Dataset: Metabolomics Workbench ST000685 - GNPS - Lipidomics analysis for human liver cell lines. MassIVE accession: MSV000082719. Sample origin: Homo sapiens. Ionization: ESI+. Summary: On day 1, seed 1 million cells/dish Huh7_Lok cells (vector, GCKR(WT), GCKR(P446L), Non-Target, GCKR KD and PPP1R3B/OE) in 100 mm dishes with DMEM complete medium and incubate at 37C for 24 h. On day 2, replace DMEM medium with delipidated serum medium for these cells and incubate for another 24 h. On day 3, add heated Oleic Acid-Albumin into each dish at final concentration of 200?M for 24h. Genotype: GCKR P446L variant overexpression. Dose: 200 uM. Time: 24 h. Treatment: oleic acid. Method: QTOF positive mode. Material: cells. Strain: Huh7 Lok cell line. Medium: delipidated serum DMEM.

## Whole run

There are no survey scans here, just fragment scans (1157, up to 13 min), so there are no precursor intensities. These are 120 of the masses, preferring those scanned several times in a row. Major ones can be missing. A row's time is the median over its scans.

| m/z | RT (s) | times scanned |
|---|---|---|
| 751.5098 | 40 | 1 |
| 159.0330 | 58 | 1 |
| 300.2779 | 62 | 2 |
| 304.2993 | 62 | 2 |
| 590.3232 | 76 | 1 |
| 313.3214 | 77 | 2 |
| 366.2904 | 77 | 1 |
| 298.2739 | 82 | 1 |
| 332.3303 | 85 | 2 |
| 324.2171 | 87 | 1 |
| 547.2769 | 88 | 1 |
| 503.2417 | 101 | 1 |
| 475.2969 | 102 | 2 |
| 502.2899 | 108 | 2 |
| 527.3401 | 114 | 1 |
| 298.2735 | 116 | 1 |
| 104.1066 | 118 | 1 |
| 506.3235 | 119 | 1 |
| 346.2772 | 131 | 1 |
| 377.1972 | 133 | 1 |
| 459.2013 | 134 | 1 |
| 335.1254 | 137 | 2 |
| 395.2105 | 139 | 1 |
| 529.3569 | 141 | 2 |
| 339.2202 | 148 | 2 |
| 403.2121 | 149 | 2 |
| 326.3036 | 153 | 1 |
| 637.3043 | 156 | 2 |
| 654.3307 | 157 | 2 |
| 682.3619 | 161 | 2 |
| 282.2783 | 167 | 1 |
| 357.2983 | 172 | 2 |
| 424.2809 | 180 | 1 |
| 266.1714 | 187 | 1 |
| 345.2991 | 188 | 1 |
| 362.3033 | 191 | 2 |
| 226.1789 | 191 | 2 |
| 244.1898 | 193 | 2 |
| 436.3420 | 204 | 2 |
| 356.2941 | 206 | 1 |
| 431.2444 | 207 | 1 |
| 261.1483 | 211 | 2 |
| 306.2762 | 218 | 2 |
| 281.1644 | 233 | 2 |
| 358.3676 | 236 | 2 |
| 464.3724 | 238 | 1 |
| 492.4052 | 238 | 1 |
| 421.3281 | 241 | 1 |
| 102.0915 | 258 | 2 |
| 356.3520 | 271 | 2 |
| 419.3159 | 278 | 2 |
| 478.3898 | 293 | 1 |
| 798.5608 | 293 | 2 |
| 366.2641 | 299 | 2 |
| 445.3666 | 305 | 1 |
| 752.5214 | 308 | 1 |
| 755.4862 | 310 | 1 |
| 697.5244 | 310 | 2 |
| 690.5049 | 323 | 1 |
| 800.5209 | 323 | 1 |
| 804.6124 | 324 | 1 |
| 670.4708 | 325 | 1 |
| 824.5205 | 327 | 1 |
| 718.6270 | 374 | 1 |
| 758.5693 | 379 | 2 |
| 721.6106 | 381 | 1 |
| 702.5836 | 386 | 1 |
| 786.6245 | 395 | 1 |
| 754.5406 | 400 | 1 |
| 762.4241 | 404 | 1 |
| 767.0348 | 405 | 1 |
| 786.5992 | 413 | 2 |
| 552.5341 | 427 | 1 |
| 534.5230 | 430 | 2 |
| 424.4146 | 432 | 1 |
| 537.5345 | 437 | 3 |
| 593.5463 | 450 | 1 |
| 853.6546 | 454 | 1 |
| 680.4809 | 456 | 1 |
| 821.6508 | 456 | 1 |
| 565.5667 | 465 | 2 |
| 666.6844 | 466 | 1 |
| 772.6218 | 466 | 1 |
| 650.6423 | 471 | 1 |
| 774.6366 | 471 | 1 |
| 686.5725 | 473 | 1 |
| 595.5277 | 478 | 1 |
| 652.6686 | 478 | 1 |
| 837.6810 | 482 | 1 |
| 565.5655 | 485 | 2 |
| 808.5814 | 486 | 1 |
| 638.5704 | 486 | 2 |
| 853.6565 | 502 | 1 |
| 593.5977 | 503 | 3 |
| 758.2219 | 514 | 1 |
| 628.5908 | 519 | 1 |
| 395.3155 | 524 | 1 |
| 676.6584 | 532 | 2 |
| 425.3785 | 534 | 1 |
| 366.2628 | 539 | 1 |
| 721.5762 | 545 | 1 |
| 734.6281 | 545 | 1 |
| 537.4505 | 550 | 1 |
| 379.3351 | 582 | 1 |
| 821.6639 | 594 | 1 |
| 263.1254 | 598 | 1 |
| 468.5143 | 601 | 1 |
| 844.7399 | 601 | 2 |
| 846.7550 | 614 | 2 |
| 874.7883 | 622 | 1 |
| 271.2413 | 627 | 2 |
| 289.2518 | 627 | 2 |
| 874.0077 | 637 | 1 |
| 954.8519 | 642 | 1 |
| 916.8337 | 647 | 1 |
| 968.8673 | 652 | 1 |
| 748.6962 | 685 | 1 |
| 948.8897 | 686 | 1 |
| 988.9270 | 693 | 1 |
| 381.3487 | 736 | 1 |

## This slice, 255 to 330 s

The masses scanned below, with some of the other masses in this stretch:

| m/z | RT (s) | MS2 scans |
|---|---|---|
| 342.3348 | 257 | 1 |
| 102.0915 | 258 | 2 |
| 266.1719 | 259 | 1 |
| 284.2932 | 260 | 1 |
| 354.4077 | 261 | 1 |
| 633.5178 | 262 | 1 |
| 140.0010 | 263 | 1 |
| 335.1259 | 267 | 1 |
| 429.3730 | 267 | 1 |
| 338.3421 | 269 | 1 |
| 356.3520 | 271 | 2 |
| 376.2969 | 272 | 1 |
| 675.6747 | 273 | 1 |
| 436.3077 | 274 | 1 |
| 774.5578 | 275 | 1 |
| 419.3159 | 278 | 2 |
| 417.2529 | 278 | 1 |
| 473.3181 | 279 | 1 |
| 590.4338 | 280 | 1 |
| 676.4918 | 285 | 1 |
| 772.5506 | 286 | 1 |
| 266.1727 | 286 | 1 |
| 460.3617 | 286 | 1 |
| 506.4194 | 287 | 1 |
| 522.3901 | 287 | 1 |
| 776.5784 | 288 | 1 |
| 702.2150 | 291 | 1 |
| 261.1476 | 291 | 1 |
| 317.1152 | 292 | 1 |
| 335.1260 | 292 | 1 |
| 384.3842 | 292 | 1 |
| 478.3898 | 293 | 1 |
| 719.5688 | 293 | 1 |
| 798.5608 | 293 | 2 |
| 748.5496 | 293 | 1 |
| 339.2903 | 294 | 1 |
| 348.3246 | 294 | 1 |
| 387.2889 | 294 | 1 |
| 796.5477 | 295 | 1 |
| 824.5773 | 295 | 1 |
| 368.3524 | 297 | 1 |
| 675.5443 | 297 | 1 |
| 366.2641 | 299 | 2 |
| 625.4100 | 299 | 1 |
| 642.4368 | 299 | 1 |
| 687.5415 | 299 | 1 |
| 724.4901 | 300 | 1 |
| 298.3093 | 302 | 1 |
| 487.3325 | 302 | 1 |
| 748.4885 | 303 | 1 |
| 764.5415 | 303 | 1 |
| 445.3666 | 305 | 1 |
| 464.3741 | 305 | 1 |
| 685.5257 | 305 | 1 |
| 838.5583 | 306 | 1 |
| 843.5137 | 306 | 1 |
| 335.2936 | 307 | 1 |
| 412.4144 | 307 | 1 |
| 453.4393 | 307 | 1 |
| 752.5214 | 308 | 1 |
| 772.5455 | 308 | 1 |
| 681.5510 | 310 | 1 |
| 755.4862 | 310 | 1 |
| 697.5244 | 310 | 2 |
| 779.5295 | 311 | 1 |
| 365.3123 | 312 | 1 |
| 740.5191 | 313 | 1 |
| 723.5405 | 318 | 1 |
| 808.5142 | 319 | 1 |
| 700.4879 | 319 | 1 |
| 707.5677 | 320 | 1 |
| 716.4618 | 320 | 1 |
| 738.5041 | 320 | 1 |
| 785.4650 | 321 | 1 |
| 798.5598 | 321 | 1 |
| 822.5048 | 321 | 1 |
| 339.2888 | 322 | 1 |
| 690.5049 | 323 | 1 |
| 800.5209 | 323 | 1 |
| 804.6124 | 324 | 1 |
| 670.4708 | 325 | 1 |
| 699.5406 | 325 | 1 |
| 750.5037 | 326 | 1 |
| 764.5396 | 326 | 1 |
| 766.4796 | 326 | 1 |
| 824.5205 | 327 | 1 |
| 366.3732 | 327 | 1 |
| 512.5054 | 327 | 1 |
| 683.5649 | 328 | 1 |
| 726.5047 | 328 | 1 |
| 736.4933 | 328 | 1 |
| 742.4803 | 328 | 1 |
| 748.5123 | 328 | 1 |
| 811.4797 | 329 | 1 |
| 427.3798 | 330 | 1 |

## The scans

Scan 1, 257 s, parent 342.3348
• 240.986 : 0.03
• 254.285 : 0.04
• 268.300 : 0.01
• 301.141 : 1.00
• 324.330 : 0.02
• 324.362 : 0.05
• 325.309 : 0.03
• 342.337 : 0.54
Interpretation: Tentative composition C21H44NO2+.

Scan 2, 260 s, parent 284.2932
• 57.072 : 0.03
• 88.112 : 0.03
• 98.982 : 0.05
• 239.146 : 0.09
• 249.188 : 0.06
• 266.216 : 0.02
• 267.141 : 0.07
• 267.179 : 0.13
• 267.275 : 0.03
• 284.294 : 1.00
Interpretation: The ion is C18H38NO+. A better scan would help confirm this.

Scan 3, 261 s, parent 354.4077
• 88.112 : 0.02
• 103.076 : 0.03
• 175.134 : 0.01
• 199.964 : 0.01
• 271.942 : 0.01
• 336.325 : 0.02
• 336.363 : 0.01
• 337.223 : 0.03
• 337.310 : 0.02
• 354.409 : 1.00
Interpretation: Tentative composition C24H52N+. A better scan would help confirm this.

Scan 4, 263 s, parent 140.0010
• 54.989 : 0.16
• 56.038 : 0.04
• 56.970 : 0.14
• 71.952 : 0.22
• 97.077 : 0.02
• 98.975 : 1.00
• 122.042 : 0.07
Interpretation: Likely inorganic or metal-containing ion.

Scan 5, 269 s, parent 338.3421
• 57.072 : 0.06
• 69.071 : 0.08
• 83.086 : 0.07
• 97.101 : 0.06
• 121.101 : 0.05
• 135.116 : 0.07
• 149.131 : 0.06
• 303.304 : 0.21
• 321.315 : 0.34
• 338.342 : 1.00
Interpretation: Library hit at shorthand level: FA 22:1 amide | C22H43NO | [M+H]+.
Annotated peaks: m/z 83.086 C6H11+ | m/z 97.101 C7H13+ | m/z 121.101 C9H13+ | m/z 135.116 C10H15+ | m/z 149.131 C11H17+ | m/z 303.304 C22H39+ | m/z 321.315 C22H41O+ | m/z 338.342 precursor

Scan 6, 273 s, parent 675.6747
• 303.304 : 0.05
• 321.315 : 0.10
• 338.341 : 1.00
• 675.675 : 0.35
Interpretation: Comes out with scan 5, and the two masses fit one molecule, C22H43NO, as [M+H]+ there and [2M+H]+ here. That would make the ion C44H87N2O2+.
Annotated peaks: m/z 303.304 C22H39+ | m/z 321.315 C22H41O+ | m/z 338.341 C22H44NO+ | m/z 675.675 precursor

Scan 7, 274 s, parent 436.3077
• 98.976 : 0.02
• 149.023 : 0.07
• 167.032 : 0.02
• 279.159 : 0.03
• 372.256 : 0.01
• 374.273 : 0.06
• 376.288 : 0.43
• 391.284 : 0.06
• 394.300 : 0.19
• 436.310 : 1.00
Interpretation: Ranked ion formulas (unconfirmed): C22H46NO5S+, score 0.27. Mass differences fit CH3NO to 391.284, C2H4O2 to 376.288.

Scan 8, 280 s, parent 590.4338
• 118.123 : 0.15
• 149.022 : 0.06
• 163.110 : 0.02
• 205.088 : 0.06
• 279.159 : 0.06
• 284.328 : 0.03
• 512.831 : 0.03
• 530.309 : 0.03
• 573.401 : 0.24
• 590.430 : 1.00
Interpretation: Ranked ion formulas (unconfirmed): C35H61NO4P+, score 0.14. By mass alone: 118.123 C6H16NO+.

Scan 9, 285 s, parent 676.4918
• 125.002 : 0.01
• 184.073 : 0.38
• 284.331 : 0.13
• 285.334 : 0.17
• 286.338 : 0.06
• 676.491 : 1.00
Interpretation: Level 3: PC 28:1 | C36H70NO8P | [M+H]+. Sum composition; the individual chains are not resolved.
Annotated peaks: m/z 184.073 C5H15NO4P+ | m/z 284.331 C19H42N+ | m/z 676.491 precursor

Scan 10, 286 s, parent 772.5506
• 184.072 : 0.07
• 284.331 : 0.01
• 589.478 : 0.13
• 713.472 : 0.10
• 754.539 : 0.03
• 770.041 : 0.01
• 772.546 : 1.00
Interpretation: Tentatively the lipid PC 34:3;O (C42H78NO9P, [M+H]+). Another ion of the same compound would help confirm this.
Annotated peaks: m/z 184.072 C5H15NO4P+ | m/z 284.331 C19H42N+ | m/z 713.472 C39H70O9P+ | m/z 754.539 C42H77NO8P+ | m/z 772.546 precursor

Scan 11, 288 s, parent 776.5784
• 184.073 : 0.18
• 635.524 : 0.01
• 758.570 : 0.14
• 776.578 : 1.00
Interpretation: Tentatively the lipid PC 34:1;O (C42H82NO9P, [M+H]+). Another ion of the same compound would help confirm this.
Annotated peaks: m/z 184.073 C5H15NO4P+ | m/z 635.524 C39H71O6+ | m/z 758.570 C42H81NO8P+ | m/z 776.578 precursor

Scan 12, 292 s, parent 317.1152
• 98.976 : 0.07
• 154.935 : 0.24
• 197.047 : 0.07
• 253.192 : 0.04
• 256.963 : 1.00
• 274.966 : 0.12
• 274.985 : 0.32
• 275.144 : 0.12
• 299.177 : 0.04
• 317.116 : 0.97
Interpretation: Tentative composition C19H18NaO3+. Another ion of the same compound would help confirm this. Some main peaks are unassigned, so the spectrum may be mixed.

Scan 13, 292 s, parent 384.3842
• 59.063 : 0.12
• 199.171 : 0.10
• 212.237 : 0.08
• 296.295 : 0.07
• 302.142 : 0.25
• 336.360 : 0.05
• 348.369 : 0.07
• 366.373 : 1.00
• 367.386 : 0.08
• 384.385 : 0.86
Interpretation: The ion is C24H50NO2+.
Annotated peaks: m/z 212.237 C14H30N+ | m/z 296.295 C19H38NO+ | m/z 336.360 C23H46N+ | m/z 366.373 C24H48NO+ | m/z 384.385 precursor

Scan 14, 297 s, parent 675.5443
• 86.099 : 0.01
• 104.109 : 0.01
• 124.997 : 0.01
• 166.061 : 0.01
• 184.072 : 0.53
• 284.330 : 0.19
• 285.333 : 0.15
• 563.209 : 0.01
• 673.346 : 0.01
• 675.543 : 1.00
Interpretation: Level 3: SM 32:1;O2 | C37H75N2O6P | [M+H]+.
Annotated peaks: m/z 184.072 C5H15NO4P+ | m/z 284.330 C19H42N+ | m/z 675.543 precursor

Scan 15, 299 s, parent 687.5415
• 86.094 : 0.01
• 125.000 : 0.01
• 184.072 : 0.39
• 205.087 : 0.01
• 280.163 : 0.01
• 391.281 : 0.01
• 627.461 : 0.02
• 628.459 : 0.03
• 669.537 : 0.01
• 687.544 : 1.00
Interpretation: sphingomyelin; SM 33:2;O2; C38H75N2O6P; [M+H]+. Sum composition; the individual chains are not resolved.
Annotated peaks: m/z 184.072 C5H15NO4P+ | m/z 687.544 precursor

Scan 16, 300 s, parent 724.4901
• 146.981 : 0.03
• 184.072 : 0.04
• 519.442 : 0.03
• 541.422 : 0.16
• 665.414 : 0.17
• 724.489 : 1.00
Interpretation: C38H72NNaO8P+; most likely C38H72NO8P as [M+Na]+. No structure assigned. Likely class: Glycerophospholipids.
Annotated peaks: m/z 146.981 C2H5NaO4P+ | m/z 665.414 C35H63NaO8P+ | m/z 724.489 precursor

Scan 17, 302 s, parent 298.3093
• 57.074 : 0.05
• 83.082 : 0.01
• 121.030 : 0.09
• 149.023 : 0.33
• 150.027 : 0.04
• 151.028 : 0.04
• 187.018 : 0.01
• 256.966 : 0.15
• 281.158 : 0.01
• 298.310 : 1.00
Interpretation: Tentative composition C19H40NO+.

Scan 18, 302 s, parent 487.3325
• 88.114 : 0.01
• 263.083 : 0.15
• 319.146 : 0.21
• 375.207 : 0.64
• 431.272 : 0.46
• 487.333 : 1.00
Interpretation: C30H48O3P+; most likely C30H47O3P as [M+H]+. No structure assigned. Likely class: Benzene and substituted derivatives.
Annotated peaks: m/z 319.146 C18H24O3P+ | m/z 375.207 C22H32O3P+ | m/z 431.272 C26H40O3P+ | m/z 487.333 precursor
Structure candidates for C30H47O3P [M+H]+, most likely first: 8% CCP(=O)(Oc1ccc(C(C)(C)C)cc1C(C)(C)C)Oc1ccc(C(C)(C)C)cc1C(C)(C)C (in silico) | 6% bis(2,4-ditert-butyl-6-methylphenyl) hydrogen phosphite, Cc1cc(C(C)(C)C)cc(C(C)(C)C)c1OP(O)Oc1c(C)cc(C(C)(C)C)cc1C(C)(C)C | 4% bis(2,4-ditert-butylphenyl) ethyl phosphite, CCOP(Oc1ccc(C(C)(C)C)cc1C(C)(C)C)Oc1ccc(C(C)(C)C)cc1C(C)(C)C | 4% bis(2,6-ditert-butyl-4-methylphenyl) hydrogen phosphite, Cc1cc(C(C)(C)C)c(OP(O)Oc2c(C(C)(C)C)cc(C)cc2C(C)(C)C)c(C(C)(C)C)c1 | 78% none of these

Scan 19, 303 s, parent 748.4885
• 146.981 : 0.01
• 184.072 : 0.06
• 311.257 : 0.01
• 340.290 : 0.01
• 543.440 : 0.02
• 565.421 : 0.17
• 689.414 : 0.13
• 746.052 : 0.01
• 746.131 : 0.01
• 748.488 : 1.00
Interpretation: C40H72NNaO8P+; most likely C40H72NO8P as [M+Na]+. No structure assigned. Likely class: Glycerophospholipids.
Annotated peaks: m/z 146.981 C2H5NaO4P+ | m/z 689.414 C37H63NaO8P+ | m/z 748.488 precursor

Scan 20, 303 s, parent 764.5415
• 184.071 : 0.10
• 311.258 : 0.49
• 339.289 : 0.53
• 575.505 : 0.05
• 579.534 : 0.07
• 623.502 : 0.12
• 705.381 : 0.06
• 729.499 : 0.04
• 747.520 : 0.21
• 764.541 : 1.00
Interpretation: Tentative composition C40H79NO10P+.
Annotated peaks: m/z 311.258 C19H35O3+ | m/z 339.289 C21H39O3+ | m/z 575.505 C37H67O4+ | m/z 579.534 C37H71O4+ | m/z 623.502 C34H72O7P+ | m/z 729.499 C40H74O9P+ | m/z 747.520 C40H76O10P+ | m/z 764.541 precursor

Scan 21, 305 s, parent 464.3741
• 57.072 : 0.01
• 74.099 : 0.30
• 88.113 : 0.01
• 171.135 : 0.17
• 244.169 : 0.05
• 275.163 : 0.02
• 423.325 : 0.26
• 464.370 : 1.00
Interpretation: Tentative composition C28H50NO4+. A better scan would help confirm this.

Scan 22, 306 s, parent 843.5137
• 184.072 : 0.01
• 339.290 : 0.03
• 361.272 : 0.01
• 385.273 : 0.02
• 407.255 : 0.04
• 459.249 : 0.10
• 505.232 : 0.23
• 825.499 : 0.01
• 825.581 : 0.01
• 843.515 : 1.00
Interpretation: C46H77NaO10P+; most likely C46H77O10P as [M+Na]+. No structure assigned. Likely class: Glycerophospholipids.
Annotated peaks: m/z 339.290 C21H39O3+ | m/z 825.499 C46H75NaO9P+ | m/z 843.515 precursor

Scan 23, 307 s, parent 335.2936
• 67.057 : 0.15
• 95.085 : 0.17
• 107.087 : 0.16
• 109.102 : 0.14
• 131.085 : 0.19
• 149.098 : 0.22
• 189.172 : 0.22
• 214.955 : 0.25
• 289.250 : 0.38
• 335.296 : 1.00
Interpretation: C22H39O2+; most likely C22H38O2 as [M+H]+. No structure assigned.

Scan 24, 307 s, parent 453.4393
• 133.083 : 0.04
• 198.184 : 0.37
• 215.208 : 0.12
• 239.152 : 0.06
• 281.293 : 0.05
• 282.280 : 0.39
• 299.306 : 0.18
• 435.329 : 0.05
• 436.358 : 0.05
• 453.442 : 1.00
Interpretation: C28H57N2O2+; most likely C28H56N2O2 as [M+H]+. No structure assigned.
Annotated peaks: m/z 198.184 C12H24NO+ | m/z 281.293 C18H37N2+ | m/z 282.280 C18H36NO+ | m/z 299.306 C18H39N2O+ | m/z 453.442 precursor
Structure candidates for C28H56N2O2 [M+H]+, most likely first: 21% CCCCCCCCCCCCCCCC(=O)NCCNC(=O)CCCCCCCCC (in silico) | 79% none of these

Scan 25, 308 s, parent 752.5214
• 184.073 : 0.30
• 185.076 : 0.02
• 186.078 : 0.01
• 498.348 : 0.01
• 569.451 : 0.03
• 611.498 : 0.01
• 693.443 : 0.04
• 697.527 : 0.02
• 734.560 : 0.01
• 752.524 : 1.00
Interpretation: Likely the lipid PC 34:5 (C42H74NO8P, [M+H]+).
Annotated peaks: m/z 184.073 C5H15NO4P+ | m/z 693.443 C39H66O8P+ | m/z 752.524 precursor

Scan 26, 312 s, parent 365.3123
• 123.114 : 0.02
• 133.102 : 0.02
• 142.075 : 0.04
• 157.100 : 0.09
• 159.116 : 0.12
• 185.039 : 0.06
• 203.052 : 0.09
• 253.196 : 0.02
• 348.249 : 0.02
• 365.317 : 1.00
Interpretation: By mass alone: 133.102 C10H13+.

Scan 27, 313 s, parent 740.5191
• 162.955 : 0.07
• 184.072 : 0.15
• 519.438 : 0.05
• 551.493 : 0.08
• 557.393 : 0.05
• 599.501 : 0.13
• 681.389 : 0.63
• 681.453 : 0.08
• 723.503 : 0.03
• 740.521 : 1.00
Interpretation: Tentative composition C41H75NO8P+.

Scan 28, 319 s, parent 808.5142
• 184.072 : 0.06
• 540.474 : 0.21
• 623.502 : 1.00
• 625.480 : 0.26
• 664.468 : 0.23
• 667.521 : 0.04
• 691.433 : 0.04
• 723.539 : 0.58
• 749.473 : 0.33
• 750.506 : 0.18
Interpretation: phosphatidylserine; PS 38:6; C44H74NO10P; [M+H]+.
Annotated peaks: m/z 664.468 C38H67NO6P+ | m/z 667.521 C43H72O3P+ | m/z 691.433 C39H64O8P+ | m/z 749.473 C42H70O9P+ | m/z 750.506 C42H73NO8P+

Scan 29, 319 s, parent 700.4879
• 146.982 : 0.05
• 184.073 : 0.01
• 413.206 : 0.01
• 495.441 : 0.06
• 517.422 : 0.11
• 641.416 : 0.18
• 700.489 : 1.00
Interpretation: [M+Na]+ of PC 28:0, C36H72NO8P; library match, given at the level the spectrum supports. Only the total of carbons and double bonds is known. Compound class: phosphatidylcholine.
Annotated peaks: m/z 146.982 C2H5NaO4P+ | m/z 413.206 C19H35NaO6P+ | m/z 641.416 C33H63NaO8P+ | m/z 700.489 precursor

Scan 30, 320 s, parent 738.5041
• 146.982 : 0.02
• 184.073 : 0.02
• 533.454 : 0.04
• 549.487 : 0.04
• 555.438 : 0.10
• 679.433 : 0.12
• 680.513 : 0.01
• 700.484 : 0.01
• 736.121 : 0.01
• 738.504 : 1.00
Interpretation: C39H74NNaO8P+; most likely C39H74NO8P as [M+Na]+. No structure assigned. Likely class: Glycerophospholipids.
Annotated peaks: m/z 146.982 C2H5NaO4P+ | m/z 679.433 C36H65NaO8P+ | m/z 738.504 precursor

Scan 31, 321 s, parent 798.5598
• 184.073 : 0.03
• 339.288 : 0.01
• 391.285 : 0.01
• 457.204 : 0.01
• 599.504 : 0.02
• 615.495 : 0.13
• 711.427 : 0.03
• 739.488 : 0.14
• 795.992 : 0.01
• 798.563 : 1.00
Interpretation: Likely the lipid PC 34:1;O (C42H82NO9P, [M+Na]+).
Annotated peaks: m/z 391.285 C24H39O4+ | m/z 739.488 C39H73NaO9P+ | m/z 798.563 precursor

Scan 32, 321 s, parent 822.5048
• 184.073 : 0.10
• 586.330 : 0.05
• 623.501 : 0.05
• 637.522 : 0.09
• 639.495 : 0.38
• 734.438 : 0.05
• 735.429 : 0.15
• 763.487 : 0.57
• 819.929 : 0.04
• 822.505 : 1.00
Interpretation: Tentative composition C48H69N3NaO7+. Another ion of the same compound would help confirm this.

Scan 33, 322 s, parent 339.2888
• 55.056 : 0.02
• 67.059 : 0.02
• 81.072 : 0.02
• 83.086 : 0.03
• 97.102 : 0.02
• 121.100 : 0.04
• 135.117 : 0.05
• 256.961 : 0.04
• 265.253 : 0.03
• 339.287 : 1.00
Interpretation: The ion is C21H39O3+.
Annotated peaks: m/z 83.086 C6H11+ | m/z 97.102 C7H13+ | m/z 121.100 C9H13+ | m/z 135.117 C10H15+ | m/z 265.253 C18H33O+ | m/z 339.287 precursor

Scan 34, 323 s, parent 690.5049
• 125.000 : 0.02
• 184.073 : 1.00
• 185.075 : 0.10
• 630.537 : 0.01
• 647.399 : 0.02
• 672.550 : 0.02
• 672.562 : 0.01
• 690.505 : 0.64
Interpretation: Lipid: PC 29:1 (C37H72NO8P, [M+H]+).
Annotated peaks: m/z 184.073 C5H15NO4P+ | m/z 690.505 precursor

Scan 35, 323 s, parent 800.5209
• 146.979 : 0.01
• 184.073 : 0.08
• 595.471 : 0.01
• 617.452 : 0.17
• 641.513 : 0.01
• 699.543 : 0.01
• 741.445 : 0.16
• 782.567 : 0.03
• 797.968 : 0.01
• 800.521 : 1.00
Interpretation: Tentatively the lipid PC 36:6 (C44H76NO8P, [M+Na]+).
Annotated peaks: m/z 741.445 C41H67NaO8P+ | m/z 800.521 precursor

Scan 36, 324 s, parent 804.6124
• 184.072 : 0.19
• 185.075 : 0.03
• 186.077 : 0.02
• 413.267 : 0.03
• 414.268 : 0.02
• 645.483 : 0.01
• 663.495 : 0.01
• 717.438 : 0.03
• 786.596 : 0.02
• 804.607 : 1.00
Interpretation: Tentative composition C44H87NO9P+. Likely class: Glycerophospholipids.
Annotated peaks: m/z 184.072 C5H15NO4P+ | m/z 645.483 C36H70O7P+ | m/z 663.495 C36H72O8P+ | m/z 786.596 C44H85NO8P+ | m/z 804.607 precursor

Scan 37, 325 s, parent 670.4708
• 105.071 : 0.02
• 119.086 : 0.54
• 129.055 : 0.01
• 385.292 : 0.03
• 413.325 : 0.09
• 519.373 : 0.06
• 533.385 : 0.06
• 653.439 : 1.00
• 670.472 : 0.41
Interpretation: C40H64NO7+; most likely C40H60O7 as [M+NH4]+. No structure assigned.
Annotated peaks: m/z 119.086 C9H11+ | m/z 413.325 C24H45O5+ | m/z 533.385 C32H53O6+ | m/z 653.439 C40H61O7+ | m/z 670.472 precursor

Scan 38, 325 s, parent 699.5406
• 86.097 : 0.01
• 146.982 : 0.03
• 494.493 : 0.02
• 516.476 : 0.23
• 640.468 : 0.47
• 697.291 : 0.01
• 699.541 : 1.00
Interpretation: C37H77N2NaO6P+; most likely C37H77N2O6P as [M+Na]+. No structure assigned.
Annotated peaks: m/z 146.982 C2H5NaO4P+ | m/z 494.493 C32H64NO2+ | m/z 640.468 C34H68NNaO6P+ | m/z 699.541 precursor

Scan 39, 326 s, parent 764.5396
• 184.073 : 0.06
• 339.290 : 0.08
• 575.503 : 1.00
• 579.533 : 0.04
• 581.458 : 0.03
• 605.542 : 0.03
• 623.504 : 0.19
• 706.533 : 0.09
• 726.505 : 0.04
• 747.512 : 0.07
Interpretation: Fragments are those of a phosphatidylglycerol (or its isomer BMP). Mass fits PG 34:2, C40H75O10P, as [M+NH4]+. Sum composition; the individual chains are not resolved.
Annotated peaks: m/z 339.290 C21H39O3+ | m/z 575.503 C37H67O4+ | m/z 706.533 C38H77NO8P+ | m/z 747.512 C40H76O10P+

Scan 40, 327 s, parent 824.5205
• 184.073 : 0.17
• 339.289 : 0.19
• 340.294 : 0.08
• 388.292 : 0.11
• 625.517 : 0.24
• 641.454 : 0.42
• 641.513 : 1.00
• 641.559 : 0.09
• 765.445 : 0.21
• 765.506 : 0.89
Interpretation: Tentatively the lipid PC 38:8 (C46H76NO8P, [M+Na]+). Another ion of the same compound would help confirm this.
Annotated peaks: m/z 339.289 C21H39O3+ | m/z 388.292 C19H44NNaO3P+ | m/z 641.559 C44H74NaO+ | m/z 765.445 C43H67NaO8P+

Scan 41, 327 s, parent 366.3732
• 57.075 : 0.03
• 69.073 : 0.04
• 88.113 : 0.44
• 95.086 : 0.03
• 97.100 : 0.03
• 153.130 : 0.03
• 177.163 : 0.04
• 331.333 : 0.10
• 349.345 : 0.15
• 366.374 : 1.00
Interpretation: C24H48NO+; most likely C24H47NO as [M+H]+. No structure assigned.
Annotated peaks: m/z 88.113 C5H14N+ | m/z 95.086 C7H11+ | m/z 97.100 C7H13+ | m/z 177.163 C13H21+ | m/z 331.333 C24H43+ | m/z 349.345 C24H45O+ | m/z 366.374 precursor
Structure candidates for C24H47NO [M+H]+, most likely first: 8% N-pentylnonadec-9-enamide, CCCCCCCCCC=CCCCCCCCC(=O)NCCCCC | 92% none of these

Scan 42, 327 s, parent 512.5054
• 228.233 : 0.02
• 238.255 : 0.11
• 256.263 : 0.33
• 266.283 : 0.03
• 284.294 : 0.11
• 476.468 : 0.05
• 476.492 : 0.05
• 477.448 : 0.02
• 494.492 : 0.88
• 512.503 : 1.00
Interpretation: C32H66NO3+; most likely C32H65NO3 as [M+H]+. No structure assigned. Likely class: Sphingolipids.
Annotated peaks: m/z 256.263 C16H34NO+ | m/z 284.294 C18H38NO+ | m/z 494.492 C32H64NO2+ | m/z 512.503 precursor

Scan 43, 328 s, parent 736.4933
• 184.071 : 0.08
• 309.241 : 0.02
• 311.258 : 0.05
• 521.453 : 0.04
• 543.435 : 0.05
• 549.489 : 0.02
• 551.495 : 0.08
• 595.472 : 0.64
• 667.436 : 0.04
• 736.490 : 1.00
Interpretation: The ion is C41H71NO8P+. Likely class: Glycerophospholipids.
Annotated peaks: m/z 184.071 C5H15NO4P+ | m/z 311.258 C19H35O3+ | m/z 521.453 C33H61O4+ | m/z 595.472 C39H63O4+ | m/z 667.436 C37H64O8P+ | m/z 736.490 precursor

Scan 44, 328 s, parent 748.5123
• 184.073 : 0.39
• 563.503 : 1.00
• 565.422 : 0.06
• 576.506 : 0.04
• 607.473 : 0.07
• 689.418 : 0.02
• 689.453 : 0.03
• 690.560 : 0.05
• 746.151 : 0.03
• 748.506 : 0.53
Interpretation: Fragments are those of a phosphatidylserine. Mass fits PS 33:1, C39H74NO10P, as [M+H]+.
Annotated peaks: m/z 563.503 C36H67O4+ | m/z 748.506 precursor

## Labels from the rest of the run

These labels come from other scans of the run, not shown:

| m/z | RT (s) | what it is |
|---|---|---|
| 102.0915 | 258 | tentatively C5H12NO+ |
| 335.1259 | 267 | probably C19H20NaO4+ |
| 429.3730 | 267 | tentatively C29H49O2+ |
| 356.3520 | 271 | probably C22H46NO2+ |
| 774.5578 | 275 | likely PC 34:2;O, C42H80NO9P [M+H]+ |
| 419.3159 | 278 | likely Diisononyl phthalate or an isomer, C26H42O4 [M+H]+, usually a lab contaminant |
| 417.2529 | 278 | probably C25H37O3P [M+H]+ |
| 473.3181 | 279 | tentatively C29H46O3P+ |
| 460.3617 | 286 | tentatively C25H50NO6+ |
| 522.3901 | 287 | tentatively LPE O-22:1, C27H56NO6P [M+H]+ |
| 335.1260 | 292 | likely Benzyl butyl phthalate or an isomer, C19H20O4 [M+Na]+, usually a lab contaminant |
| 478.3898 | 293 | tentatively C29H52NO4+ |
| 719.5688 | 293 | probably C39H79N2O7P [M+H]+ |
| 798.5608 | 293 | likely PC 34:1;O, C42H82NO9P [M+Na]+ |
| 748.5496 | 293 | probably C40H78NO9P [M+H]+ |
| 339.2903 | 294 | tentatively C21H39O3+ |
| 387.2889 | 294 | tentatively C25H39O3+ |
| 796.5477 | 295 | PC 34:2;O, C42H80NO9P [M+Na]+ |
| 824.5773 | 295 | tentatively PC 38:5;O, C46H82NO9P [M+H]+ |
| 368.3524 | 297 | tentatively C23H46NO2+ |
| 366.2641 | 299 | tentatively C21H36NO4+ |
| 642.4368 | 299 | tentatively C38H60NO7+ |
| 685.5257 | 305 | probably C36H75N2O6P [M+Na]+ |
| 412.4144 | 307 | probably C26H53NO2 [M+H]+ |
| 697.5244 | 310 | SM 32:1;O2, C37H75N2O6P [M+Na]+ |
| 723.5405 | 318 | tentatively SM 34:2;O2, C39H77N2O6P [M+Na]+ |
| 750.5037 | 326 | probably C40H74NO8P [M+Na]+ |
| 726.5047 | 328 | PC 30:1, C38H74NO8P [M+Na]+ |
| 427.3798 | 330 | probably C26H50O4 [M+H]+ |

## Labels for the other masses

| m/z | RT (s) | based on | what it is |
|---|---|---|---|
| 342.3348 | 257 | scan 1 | tentatively C21H44NO2+ |
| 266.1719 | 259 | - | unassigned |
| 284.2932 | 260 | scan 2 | probably C18H38NO+ |
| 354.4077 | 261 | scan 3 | tentatively C24H52N+ |
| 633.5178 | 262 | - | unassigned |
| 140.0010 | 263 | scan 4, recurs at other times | probably an inorganic or metal-containing ion (perhaps background, or a peak's tail) |
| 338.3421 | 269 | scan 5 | putatively FA 22:1 amide, C22H43NO [M+H]+, usually a lab contaminant |
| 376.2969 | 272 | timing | probably [M+K]+ of the molecule that gives 338.3421 (putatively FA 22:1 amide), usually a lab contaminant |
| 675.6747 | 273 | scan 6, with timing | probably [2M+H]+ of the molecule that gives 338.3421 (putatively FA 22:1 amide), usually a lab contaminant |
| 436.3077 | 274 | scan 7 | unassigned |
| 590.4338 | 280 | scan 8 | unassigned |
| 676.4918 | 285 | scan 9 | PC 28:1, C36H70NO8P [M+H]+ |
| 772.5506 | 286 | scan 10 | tentatively PC 34:3;O, C42H78NO9P [M+H]+ |
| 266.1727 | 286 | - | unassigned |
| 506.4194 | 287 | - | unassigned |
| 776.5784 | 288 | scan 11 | tentatively PC 34:1;O, C42H82NO9P [M+H]+ |
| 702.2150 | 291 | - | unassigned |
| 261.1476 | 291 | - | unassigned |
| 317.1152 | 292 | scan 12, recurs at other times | tentatively C19H18NaO3+ (the spectrum may be mixed) (perhaps background, or a peak's tail) |
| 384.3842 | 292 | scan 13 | C24H50NO2+ |
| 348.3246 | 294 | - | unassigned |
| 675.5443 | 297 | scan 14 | SM 32:1;O2, C37H75N2O6P [M+H]+ |
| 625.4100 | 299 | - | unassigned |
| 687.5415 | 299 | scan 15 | SM 33:2;O2, C38H75N2O6P [M+H]+ |
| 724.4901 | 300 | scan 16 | probably C38H72NO8P [M+Na]+ |
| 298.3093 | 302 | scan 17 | tentatively C19H40NO+ |
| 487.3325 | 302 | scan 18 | probably C30H47O3P [M+H]+ |
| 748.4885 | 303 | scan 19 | probably C40H72NO8P [M+Na]+ |
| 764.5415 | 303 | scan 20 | tentatively C40H79NO10P+ |
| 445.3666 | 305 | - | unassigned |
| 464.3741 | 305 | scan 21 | tentatively C28H50NO4+ |
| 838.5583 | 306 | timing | probably [M+NH4]+ of the molecule that gives 843.5137 (C46H77O10P) |
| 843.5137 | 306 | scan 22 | probably C46H77O10P [M+Na]+ |
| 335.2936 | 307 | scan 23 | probably C22H38O2 [M+H]+ |
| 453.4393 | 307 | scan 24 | probably C28H56N2O2 [M+H]+ |
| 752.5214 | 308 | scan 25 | likely PC 34:5, C42H74NO8P [M+H]+ |
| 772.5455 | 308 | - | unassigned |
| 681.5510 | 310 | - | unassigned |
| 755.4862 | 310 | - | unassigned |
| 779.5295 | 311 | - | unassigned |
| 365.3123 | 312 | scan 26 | unassigned |
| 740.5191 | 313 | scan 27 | tentatively C41H75NO8P+ |
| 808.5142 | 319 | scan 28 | PS 38:6, C44H74NO10P [M+H]+ |
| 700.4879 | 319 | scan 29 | putatively PC 28:0, C36H72NO8P [M+Na]+ |
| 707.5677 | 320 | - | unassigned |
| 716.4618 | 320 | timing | probably [M+K]+ of the molecule that gives 700.4879 (putatively PC 28:0) |
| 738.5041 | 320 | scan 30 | probably C39H74NO8P [M+Na]+ |
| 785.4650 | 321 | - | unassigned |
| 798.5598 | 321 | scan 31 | likely PC 34:1;O, C42H82NO9P [M+Na]+ |
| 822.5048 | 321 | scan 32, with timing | tentatively C48H69N3NaO7+, though it may just be [M+2Na-H]+ of the molecule that gives 800.5209 (tentatively PC 36:6) |
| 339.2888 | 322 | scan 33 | C21H39O3+ |
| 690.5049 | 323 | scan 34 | PC 29:1, C37H72NO8P [M+H]+ |
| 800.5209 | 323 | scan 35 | tentatively PC 36:6, C44H76NO8P [M+Na]+ |
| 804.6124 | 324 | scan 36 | tentatively C44H87NO9P+ |
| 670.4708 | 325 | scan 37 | probably C40H60O7 [M+NH4]+ |
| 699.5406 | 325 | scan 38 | probably C37H77N2O6P [M+Na]+ |
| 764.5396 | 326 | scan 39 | PG 34:2 or its isomer BMP, C40H75O10P [M+NH4]+ |
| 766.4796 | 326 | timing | probably [M+K]+ of the molecule that gives 750.5037 (C40H74NO8P) |
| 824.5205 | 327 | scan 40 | tentatively PC 38:8, C46H76NO8P [M+Na]+ |
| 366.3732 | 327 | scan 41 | probably C24H47NO [M+H]+ |
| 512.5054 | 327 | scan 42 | probably C32H65NO3 [M+H]+ |
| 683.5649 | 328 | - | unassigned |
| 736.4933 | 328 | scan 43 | C41H71NO8P+ |
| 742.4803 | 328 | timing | probably [M+K]+ of the molecule that gives 726.5047 (PC 30:1) |
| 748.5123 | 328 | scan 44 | PS 33:1, C39H74NO10P [M+H]+ |
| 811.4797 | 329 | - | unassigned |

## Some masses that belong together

- At 269 s, 3 masses probably come from one molecule, putatively FA 22:1 amide (C22H43NO), usually a lab contaminant: 338.3421 [M+H]+, 376.2969 [M+K]+ and 675.6747 [2M+H]+.
- At 306 s, 2 masses probably come from one molecule, C46H77O10P: 843.5137 [M+Na]+ and 838.5583 [M+NH4]+.
- At 319 s, 2 masses probably come from one molecule, putatively PC 28:0 (C36H72NO8P): 700.4879 [M+Na]+ and 716.4618 [M+K]+.
- At 326 s, 2 masses probably come from one molecule, C40H74NO8P: 750.5037 [M+Na]+ and 766.4796 [M+K]+.
- At 328 s, 2 masses probably come from one molecule, PC 30:1 (C38H74NO8P): 726.5047 [M+Na]+ and 742.4803 [M+K]+.